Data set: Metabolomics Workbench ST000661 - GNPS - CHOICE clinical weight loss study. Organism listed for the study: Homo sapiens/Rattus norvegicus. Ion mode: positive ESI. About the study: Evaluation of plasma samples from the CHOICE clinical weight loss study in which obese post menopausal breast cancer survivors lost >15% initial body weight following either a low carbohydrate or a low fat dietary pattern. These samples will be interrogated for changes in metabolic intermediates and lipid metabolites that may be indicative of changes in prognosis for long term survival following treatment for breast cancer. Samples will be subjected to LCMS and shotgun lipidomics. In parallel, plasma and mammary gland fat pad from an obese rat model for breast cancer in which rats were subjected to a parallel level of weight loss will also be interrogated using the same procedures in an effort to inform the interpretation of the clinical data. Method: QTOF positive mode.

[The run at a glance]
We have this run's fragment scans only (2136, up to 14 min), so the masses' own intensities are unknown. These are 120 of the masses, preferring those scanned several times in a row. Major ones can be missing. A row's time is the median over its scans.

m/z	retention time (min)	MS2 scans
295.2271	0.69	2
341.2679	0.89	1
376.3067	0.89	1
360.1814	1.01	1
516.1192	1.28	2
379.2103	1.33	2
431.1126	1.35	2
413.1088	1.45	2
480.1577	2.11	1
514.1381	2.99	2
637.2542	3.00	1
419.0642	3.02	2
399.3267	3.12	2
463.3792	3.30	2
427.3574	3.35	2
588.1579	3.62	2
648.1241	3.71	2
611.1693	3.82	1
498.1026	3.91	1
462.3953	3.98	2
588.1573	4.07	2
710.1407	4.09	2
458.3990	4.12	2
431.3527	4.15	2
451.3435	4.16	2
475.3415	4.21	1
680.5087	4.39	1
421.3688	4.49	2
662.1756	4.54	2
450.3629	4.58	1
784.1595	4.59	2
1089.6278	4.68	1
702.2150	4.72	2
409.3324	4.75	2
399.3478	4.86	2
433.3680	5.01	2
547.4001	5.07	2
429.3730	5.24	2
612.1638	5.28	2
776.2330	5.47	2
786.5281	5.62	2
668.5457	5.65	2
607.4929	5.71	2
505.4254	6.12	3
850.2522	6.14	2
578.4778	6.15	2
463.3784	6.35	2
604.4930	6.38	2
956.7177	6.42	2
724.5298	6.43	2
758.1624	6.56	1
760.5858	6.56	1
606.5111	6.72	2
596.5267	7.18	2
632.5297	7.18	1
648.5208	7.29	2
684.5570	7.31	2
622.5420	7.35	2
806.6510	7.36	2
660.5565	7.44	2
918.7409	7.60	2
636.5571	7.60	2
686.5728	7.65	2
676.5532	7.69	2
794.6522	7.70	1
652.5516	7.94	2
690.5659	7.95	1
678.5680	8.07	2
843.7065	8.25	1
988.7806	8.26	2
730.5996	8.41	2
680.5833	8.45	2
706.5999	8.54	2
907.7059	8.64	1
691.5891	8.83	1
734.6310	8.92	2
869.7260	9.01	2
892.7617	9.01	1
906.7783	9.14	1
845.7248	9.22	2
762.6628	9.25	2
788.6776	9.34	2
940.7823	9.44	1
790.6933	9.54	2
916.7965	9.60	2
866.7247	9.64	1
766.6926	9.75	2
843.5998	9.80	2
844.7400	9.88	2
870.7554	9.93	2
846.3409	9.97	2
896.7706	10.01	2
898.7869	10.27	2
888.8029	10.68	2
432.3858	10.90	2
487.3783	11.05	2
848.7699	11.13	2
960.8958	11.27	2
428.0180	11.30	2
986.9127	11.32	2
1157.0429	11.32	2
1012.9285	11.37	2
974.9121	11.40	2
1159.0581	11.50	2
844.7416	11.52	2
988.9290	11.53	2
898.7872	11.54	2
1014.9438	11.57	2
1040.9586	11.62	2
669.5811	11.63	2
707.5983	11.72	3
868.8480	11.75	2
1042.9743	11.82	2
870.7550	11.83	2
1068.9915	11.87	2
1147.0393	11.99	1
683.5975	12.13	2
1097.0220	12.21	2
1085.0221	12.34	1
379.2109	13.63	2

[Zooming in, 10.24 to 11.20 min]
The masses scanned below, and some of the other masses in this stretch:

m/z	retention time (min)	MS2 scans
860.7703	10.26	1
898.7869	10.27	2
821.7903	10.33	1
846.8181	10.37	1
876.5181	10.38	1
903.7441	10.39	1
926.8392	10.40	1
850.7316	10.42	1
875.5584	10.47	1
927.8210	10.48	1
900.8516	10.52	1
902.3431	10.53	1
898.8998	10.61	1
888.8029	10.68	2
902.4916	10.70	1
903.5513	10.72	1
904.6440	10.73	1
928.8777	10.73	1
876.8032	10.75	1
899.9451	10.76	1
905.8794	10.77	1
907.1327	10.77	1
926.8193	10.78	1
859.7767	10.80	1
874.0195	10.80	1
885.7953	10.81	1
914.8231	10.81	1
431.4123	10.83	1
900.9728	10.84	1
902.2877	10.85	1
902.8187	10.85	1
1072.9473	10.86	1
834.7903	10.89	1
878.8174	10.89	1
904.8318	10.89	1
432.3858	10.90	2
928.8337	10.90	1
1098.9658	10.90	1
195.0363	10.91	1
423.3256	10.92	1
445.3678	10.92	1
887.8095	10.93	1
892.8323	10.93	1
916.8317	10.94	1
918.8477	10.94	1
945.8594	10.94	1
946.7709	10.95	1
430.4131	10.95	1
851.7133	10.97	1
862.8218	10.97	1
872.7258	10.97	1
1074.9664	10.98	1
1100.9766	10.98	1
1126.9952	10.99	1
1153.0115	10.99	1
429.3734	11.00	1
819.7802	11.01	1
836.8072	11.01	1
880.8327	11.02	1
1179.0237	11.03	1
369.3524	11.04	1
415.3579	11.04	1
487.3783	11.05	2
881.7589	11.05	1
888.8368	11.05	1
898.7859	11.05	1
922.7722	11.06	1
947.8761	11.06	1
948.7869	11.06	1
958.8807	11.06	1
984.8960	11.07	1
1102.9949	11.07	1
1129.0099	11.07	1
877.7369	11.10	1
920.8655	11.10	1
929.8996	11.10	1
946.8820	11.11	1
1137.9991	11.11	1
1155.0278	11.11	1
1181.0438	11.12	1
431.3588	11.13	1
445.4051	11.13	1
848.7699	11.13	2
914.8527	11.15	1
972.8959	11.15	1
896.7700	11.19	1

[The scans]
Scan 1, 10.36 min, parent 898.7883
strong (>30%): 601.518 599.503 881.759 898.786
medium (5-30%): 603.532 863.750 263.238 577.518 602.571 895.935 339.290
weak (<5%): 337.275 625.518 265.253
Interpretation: [M+NH4]+ of TG 54:5, C57H100O6 (rule-based lipid annotation).
Fragment ions: 263.238 C18H31O+; 337.275 C21H37O3+; 339.290 C21H39O3+; 577.518 C37H69O4+; 599.503 C39H67O4+; 601.518 C39H69O4+; 602.571 C36H76NO5+; 603.532 C39H71O4+; 863.750 C57H99O5+; 881.759 C57H101O6+; 898.786 C57H104NO6+ (precursor)

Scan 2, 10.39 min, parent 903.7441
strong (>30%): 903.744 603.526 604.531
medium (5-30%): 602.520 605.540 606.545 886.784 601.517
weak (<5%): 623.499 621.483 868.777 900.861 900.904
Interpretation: Composition C57H100NaO6+; not identified further. This ion alone may not settle the call.

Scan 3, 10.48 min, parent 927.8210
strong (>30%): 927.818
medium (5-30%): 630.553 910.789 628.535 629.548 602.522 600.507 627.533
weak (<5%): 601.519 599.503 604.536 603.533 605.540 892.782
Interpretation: Composition C59H108NO6+; not identified further. What was isolated is the M+1 isotope of that ion.

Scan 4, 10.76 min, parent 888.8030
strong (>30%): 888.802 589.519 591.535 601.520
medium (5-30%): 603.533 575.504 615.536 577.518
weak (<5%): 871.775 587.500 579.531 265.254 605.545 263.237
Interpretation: Lipid: TG 53:3 (C56H102O6, [M+NH4]+). Only the total of carbons and double bonds is known.
Fragment ions: 265.254 C18H33O+; 575.504 C37H67O4+; 577.518 C37H69O4+; 589.519 C38H69O4+; 591.535 C38H71O4+; 601.520 C39H69O4+; 603.533 C39H71O4+; 615.536 C40H71O4+; 871.775 C56H103O6+; 888.802 C56H106NO6+ (precursor)

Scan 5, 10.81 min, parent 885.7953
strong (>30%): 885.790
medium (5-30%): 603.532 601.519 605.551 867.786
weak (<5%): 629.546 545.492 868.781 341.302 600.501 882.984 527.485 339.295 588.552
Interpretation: Ion formula probably C57H105O6+.
Fragment ions: 545.492 C36H65O3+; 601.519 C39H69O4+; 603.532 C39H71O4+; 605.551 C39H73O4+; 867.786 C57H103O5+; 885.790 C57H105O6+ (precursor)

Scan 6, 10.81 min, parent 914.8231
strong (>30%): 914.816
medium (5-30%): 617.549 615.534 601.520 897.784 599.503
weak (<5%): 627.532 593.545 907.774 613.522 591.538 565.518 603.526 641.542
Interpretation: Composition C58H108NO6+; not identified further. Likely class: Glycerolipids.
Fragment ions: 565.518 C36H69O4+; 591.538 C38H71O4+; 599.503 C39H67O4+; 601.520 C39H69O4+; 613.522 C40H69O4+; 615.534 C40H71O4+; 617.549 C40H73O4+; 627.532 C41H71O4+; 914.816 C58H108NO6+ (precursor)

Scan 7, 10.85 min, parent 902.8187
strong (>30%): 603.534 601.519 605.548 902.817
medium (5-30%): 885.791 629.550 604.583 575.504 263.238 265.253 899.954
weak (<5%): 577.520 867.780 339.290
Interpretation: Lipid: TG 54:3 (C57H104O6, [M+NH4]+).
Fragment ions: 263.238 C18H31O+; 265.253 C18H33O+; 339.290 C21H39O3+; 575.504 C37H67O4+; 577.520 C37H69O4+; 601.519 C39H69O4+; 603.534 C39H71O4+; 605.548 C39H73O4+; 629.550 C41H73O4+; 867.780 C57H103O5+; 885.791 C57H105O6+; 902.817 C57H108NO6+ (precursor)

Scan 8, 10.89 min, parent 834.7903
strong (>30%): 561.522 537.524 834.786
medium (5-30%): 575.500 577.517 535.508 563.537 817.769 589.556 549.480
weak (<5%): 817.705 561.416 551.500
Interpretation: Level 3: C53H100O5 | [M+NH4]+ | TG O-50:2 or isomer. (ether triacylglycerol).
Fragment ions: 535.508 C35H67O3+; 537.524 C35H69O3+; 561.522 C37H69O3+; 834.786 C53H104NO5+ (precursor)

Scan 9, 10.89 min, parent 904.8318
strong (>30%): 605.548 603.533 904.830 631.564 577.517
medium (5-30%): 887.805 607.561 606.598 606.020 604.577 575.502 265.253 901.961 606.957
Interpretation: [M+NH4]+ of TG 54:2, C57H106O6 (rule-based lipid annotation).
Fragment ions: 265.253 C18H33O+; 575.502 C37H67O4+; 577.517 C37H69O4+; 603.533 C39H71O4+; 605.548 C39H73O4+; 631.564 C41H75O4+; 887.805 C57H107O6+; 904.830 C57H110NO6+ (precursor)

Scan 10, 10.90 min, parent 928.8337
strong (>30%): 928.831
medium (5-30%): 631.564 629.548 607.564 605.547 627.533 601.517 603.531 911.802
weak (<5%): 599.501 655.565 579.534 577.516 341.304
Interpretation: Lipid: TG 56:4 (C59H106O6, [M+NH4]+).
Fragment ions: 341.304 C21H41O3+; 579.534 C37H71O4+; 599.501 C39H67O4+; 601.517 C39H69O4+; 607.564 C39H75O4+; 627.533 C41H71O4+; 629.548 C41H73O4+; 631.564 C41H75O4+; 655.565 C43H75O4+; 928.831 C59H110NO6+ (precursor)

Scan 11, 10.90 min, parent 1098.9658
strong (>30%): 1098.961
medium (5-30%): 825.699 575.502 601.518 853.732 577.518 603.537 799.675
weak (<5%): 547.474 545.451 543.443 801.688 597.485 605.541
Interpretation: Ion formula probably C69H128NO8+.

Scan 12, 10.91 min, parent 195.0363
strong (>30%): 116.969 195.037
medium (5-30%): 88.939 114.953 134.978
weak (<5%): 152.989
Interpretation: Likely inorganic or metal-containing ion.

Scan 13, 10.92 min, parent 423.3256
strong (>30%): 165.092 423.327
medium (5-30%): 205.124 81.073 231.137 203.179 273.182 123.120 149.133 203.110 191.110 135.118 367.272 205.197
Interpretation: Composition C29H43O2+; not identified further. Likely class: Prenol lipids.
Fragment ions: 135.118 C10H15+; 149.133 C11H17+; 165.092 C10H13O2+; 203.179 C15H23+; 205.124 C13H17O2+; 205.197 C15H25+; 423.327 C29H43O2+ (precursor)

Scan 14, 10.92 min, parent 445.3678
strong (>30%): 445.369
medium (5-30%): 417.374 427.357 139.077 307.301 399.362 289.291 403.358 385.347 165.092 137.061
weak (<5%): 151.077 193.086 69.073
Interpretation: Composition C29H49O3+; not identified further.
Fragment ions: 137.061 C8H9O2+; 151.077 C9H11O2+; 165.092 C10H13O2+; 193.086 C11H13O3+; 289.291 C21H37+; 307.301 C21H39O+; 385.347 C27H45O+; 399.362 C28H47O+; 403.358 C27H47O2+; 417.374 C28H49O2+; 427.357 C29H47O2+; 445.369 C29H49O3+ (precursor)

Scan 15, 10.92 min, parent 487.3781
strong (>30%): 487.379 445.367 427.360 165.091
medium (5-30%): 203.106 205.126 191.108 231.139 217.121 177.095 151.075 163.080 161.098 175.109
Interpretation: Composition C31H51O4+; not identified further. Likely class: Prenol lipids.
Fragment ions: 165.091 C10H13O2+; 203.106 C13H15O2+; 231.139 C15H19O2+; 427.360 C29H47O2+; 445.367 C29H49O3+; 487.379 C31H51O4+ (precursor)

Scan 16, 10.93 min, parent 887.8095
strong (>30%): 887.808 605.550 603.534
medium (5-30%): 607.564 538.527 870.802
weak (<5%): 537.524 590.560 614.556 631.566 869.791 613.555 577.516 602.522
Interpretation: Appears at about the same time as scan 9, and the two masses fit one molecule, C57H106O6, as [M+NH4]+ there and [M+H]+ here. So this ion is probably C57H107O6+.
Fragment ions: 537.524 C35H69O3+; 603.534 C39H71O4+; 605.550 C39H73O4+; 607.564 C39H75O4+; 613.555 C41H73O3+; 631.566 C41H75O4+; 870.802 C57H106O5+•; 887.808 C57H107O6+ (precursor)

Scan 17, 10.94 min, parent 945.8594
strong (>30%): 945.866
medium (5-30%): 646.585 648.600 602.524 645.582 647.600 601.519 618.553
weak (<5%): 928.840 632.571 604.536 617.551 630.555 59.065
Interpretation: Composition C59H113N2O6+; not identified further. This ion alone may not settle the call.
Fragment ions: 647.600 C42H79O4+; 928.840 C59H110NO6+; 945.866 C59H113N2O6+ (precursor)

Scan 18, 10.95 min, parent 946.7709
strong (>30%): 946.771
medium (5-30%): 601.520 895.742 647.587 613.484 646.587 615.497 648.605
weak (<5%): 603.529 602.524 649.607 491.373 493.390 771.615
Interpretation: Ion formula probably C57H104NO9+. A better scan would help confirm this.
Fragment ions: 491.373 C30H51O5+; 493.390 C30H53O5+; 601.520 C39H69O4+; 613.484 C39H65O5+; 615.497 C39H67O5+; 646.587 C42H78O4+•; 771.615 C48H83O7+; 946.771 C57H104NO9+ (precursor)

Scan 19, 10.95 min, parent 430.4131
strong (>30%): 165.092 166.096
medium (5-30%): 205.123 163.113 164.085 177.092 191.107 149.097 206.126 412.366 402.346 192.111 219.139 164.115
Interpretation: Low-mass fragments fit 165.092 C10H13O2+, 163.113 C11H15O+, 149.097 C10H13O+.

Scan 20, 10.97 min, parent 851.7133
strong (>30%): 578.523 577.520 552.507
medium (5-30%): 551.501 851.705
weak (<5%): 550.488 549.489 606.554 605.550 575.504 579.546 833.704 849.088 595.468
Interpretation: Ion formula probably C53H96NaO6+.
Fragment ions: 551.501 C33H68NaO4+; 851.705 C53H96NaO6+ (precursor)

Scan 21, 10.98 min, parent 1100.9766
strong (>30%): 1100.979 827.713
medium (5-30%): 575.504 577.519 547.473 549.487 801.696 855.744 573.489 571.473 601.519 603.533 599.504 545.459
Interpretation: Ion formula probably C69H130NO8+.

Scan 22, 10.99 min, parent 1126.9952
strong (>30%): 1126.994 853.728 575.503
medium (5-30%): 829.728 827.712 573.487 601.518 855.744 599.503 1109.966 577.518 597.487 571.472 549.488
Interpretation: Ion formula probably C71H132NO8+. Likely class: Glycerolipids.
Fragment ions: 827.712 C53H95O6+; 829.728 C53H97O6+; 853.728 C55H97O6+; 855.744 C55H99O6+; 1109.966 C71H129O8+; 1126.994 C71H132NO8+ (precursor)

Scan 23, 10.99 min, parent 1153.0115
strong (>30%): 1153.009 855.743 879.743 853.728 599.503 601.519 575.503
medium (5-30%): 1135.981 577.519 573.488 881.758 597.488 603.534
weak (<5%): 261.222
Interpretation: Ion C73H134NO8+, likely [M+NH4]+ of C73H130O8; structure open. Likely class: Glycerolipids.
Fragment ions: 261.222 C18H29O+; 853.728 C55H97O6+; 855.743 C55H99O6+; 879.743 C57H99O6+; 881.758 C57H101O6+; 1135.981 C73H131O8+; 1153.009 C73H134NO8+ (precursor)

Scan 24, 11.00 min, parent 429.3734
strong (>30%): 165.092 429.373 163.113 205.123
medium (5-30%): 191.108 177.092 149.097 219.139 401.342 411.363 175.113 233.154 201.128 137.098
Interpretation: Composition C29H49O2+; not identified further. Likely class: Prenol lipids.
Fragment ions: 149.097 C10H13O+; 163.113 C11H15O+; 165.092 C10H13O2+; 175.113 C12H15O+; 177.092 C11H13O2+; 191.108 C12H15O2+; 201.128 C14H17O+; 205.123 C13H17O2+; 219.139 C14H19O2+; 233.154 C15H21O2+; 401.342 C27H45O2+; 411.363 C29H47O+; 429.373 C29H49O2+ (precursor)

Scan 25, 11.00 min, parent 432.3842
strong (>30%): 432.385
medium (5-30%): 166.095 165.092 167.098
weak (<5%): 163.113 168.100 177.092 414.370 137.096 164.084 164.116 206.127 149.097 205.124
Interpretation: Ion formula probably C28H50NO2+. This ion alone may not settle the call.

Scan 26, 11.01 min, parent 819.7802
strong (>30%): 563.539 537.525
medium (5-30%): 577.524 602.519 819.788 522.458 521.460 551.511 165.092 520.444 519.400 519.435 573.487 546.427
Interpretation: Ion formula probably C53H103O5+.
Fragment ions: 165.092 C10H13O2+; 521.460 C33H61O4+; 537.525 C35H69O3+; 563.539 C37H71O3+; 819.788 C53H103O5+ (precursor)

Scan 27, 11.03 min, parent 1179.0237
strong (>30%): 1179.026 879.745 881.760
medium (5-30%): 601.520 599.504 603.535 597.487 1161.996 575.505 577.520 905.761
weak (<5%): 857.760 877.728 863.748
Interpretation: Ion formula probably C75H136NO8+.
Fragment ions: 857.760 C55H101O6+; 877.728 C57H97O6+; 879.745 C57H99O6+; 881.760 C57H101O6+; 905.761 C59H101O6+; 1161.996 C75H133O8+; 1179.026 C75H136NO8+ (precursor)
Candidates for C75H132O8 [M+NH4]+, with the chance of each: CCC=CCC=CCC=CCCCCCCCC(=O)OC(COC(=O)CCCCCCCC=CCC=CCCCCC)COC(=O)CCCCCC(CCCCCCCCCCC)OC(=O)CCCCCCCC=CCCCCCCCC (in silico): 11%; other: 89%

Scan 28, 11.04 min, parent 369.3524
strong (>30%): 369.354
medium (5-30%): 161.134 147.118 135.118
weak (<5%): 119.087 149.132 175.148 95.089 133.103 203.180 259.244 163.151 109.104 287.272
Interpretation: Ion formula probably C27H45+. May be an in-source fragment.

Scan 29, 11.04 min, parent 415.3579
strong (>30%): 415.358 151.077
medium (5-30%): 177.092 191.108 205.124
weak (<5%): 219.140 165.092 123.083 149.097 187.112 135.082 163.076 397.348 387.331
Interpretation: Composition C28H47O2+; not identified further.

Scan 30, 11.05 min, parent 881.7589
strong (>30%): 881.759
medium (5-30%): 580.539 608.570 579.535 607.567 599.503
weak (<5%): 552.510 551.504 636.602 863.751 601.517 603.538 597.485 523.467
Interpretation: Composition C57H101O6+; not identified further. This ion alone may not settle the call.

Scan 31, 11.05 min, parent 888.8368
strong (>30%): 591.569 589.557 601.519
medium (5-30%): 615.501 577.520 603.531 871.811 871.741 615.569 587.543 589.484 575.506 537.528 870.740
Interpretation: Ion formula probably C57H110NO5+.
Fragment ions: 537.528 C35H69O3+; 575.506 C37H67O4+; 577.520 C37H69O4+; 587.543 C39H71O3+; 589.557 C39H73O3+; 591.569 C39H75O3+; 615.569 C41H75O3+; 871.811 C57H107O5+

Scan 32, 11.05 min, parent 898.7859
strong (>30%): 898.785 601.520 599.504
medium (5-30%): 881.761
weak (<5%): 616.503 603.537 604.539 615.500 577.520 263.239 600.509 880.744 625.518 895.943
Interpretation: [M+NH4]+ of TG 54:5, C57H100O6 (rule-based lipid annotation). Only the total of carbons and double bonds is known.
Fragment ions: 599.504 C39H67O4+; 601.520 C39H69O4+; 603.537 C39H71O4+; 881.761 C57H101O6+; 898.785 C57H104NO6+ (precursor)

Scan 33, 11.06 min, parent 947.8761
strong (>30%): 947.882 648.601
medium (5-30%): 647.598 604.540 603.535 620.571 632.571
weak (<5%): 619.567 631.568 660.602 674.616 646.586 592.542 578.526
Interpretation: Composition C59H115N2O6+; not identified further. This ion alone may not settle the call.
Fragment ions: 631.568 C41H75O4+; 947.882 C59H115N2O6+ (precursor)

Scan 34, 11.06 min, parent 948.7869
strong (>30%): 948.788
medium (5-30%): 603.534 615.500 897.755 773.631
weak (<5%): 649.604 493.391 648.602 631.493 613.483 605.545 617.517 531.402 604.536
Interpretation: Ion formula probably C57H106NO9+.
Fragment ions: 493.391 C30H53O5+; 531.402 C33H55O5+; 603.534 C39H71O4+; 615.500 C39H67O5+; 617.517 C39H69O5+; 631.493 C39H67O6+; 773.631 C48H85O7+; 948.788 C57H106NO9+ (precursor)

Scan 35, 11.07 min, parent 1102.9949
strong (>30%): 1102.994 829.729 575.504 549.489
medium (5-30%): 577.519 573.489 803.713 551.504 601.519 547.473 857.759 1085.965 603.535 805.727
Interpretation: Ion formula probably C69H132NO8+.

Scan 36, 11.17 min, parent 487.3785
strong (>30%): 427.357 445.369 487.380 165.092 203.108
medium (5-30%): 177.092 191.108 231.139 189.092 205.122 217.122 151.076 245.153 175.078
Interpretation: Composition C31H51O4+; not identified further. Likely class: Prenol lipids.
Fragment ions: 151.076 C9H11O2+; 165.092 C10H13O2+; 177.092 C11H13O2+; 189.092 C12H13O2+; 191.108 C12H15O2+; 203.108 C13H15O2+; 205.122 C13H17O2+; 217.122 C14H17O2+; 231.139 C15H19O2+; 245.153 C16H21O2+; 427.357 C29H47O2+; 445.369 C29H49O3+; 487.380 C31H51O4+ (precursor)

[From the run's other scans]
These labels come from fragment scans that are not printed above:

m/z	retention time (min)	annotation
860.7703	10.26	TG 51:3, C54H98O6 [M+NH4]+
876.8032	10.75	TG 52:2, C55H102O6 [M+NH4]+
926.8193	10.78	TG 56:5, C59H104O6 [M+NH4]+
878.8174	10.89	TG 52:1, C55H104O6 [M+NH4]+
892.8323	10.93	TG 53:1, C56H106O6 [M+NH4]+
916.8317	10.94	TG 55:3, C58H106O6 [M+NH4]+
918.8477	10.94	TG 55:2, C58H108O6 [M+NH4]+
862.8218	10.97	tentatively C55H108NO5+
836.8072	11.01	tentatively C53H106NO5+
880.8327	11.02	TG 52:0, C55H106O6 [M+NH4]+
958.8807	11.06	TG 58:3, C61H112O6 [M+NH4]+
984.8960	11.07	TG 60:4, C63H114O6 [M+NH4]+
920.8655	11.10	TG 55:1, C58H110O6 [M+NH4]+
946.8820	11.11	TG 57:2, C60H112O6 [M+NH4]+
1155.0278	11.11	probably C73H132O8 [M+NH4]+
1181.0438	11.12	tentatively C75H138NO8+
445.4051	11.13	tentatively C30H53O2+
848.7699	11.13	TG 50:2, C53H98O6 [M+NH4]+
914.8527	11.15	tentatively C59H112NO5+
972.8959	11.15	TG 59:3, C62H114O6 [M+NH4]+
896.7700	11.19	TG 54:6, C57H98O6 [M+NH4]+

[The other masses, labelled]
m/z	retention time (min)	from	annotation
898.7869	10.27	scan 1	TG 54:5, C57H100O6 [M+NH4]+
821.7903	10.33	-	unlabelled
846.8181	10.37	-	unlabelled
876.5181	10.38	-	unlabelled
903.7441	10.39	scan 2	probably C57H100NaO6+
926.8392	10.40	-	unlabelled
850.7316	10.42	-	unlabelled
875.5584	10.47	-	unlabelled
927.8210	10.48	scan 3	perhaps an isotope peak of C59H108NO6+
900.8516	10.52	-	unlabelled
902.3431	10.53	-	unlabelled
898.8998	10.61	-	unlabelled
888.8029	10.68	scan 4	TG 53:3, C56H102O6 [M+NH4]+
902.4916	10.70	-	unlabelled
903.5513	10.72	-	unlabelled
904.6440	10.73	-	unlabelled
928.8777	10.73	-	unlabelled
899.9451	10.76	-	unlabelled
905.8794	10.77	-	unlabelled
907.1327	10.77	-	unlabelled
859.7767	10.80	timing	probably [M+H]+ of the molecule that gives 876.8032 (TG 52:2)
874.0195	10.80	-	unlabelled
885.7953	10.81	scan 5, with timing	probably [M+H]+ of the molecule that gives 902.8187 (TG 54:3)
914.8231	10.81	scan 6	C58H108NO6+
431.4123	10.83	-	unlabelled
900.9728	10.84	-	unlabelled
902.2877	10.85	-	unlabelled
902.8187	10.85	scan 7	TG 54:3, C57H104O6 [M+NH4]+
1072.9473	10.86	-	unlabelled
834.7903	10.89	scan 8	tentatively TG O-50:2 or an isomer, C53H100O5 [M+NH4]+
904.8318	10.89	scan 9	TG 54:2, C57H106O6 [M+NH4]+
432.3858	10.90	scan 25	tentatively C28H50NO2+
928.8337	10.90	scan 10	TG 56:4, C59H106O6 [M+NH4]+
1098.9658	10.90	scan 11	tentatively C69H128NO8+
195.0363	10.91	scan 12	probably an inorganic or metal-containing ion
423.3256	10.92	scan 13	C29H43O2+
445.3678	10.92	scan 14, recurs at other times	C29H49O3+ (perhaps background, or a peak's tail)
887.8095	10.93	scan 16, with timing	probably [M+H]+ of the molecule that gives 904.8318 (TG 54:2)
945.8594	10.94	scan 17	probably C59H113N2O6+
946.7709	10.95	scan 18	tentatively C57H104NO9+
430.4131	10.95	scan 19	unlabelled
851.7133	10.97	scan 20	tentatively C53H96NaO6+
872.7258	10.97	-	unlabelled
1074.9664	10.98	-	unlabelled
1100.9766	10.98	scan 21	tentatively C69H130NO8+
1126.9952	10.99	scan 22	tentatively C71H132NO8+
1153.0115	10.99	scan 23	probably C73H130O8 [M+NH4]+
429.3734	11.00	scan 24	C29H49O2+
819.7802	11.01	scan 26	tentatively C53H103O5+
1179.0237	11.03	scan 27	tentatively C75H136NO8+
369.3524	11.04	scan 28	tentatively C27H45+
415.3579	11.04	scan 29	probably C28H47O2+
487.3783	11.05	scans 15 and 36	C31H51O4+
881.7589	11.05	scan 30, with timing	probably [M+H]+ of the molecule that gives 898.7859 (TG 54:5)
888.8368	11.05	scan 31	tentatively C57H110NO5+
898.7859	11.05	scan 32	TG 54:5, C57H100O6 [M+NH4]+
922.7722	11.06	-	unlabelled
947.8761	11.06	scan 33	probably C59H115N2O6+
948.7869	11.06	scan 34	tentatively C57H106NO9+
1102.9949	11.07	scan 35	tentatively C69H132NO8+
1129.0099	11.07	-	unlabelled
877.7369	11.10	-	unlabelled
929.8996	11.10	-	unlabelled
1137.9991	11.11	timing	probably [M+H]+ of the molecule that gives 1155.0278 (C73H132O8)
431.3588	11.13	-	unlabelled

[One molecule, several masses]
- At 10.75 min, 2 masses probably come from one molecule, TG 52:2 (C55H102O6): 876.8032 [M+NH4]+ and 859.7767 [M+H]+.
- At 10.85 min, 2 masses probably come from one molecule, TG 54:3 (C57H104O6): 902.8187 [M+NH4]+ and 885.7953 [M+H]+.
- At 10.89 min, 2 masses probably come from one molecule, TG 54:2 (C57H106O6): 904.8318 [M+NH4]+ and 887.8095 [M+H]+.
- At 11.05 min, 2 masses probably come from one molecule, TG 54:5 (C57H100O6): 898.7859 [M+NH4]+ and 881.7589 [M+H]+.
- At 11.11 min, 2 masses probably come from one molecule, C73H132O8: 1155.0278 [M+NH4]+ and 1137.9991 [M+H]+.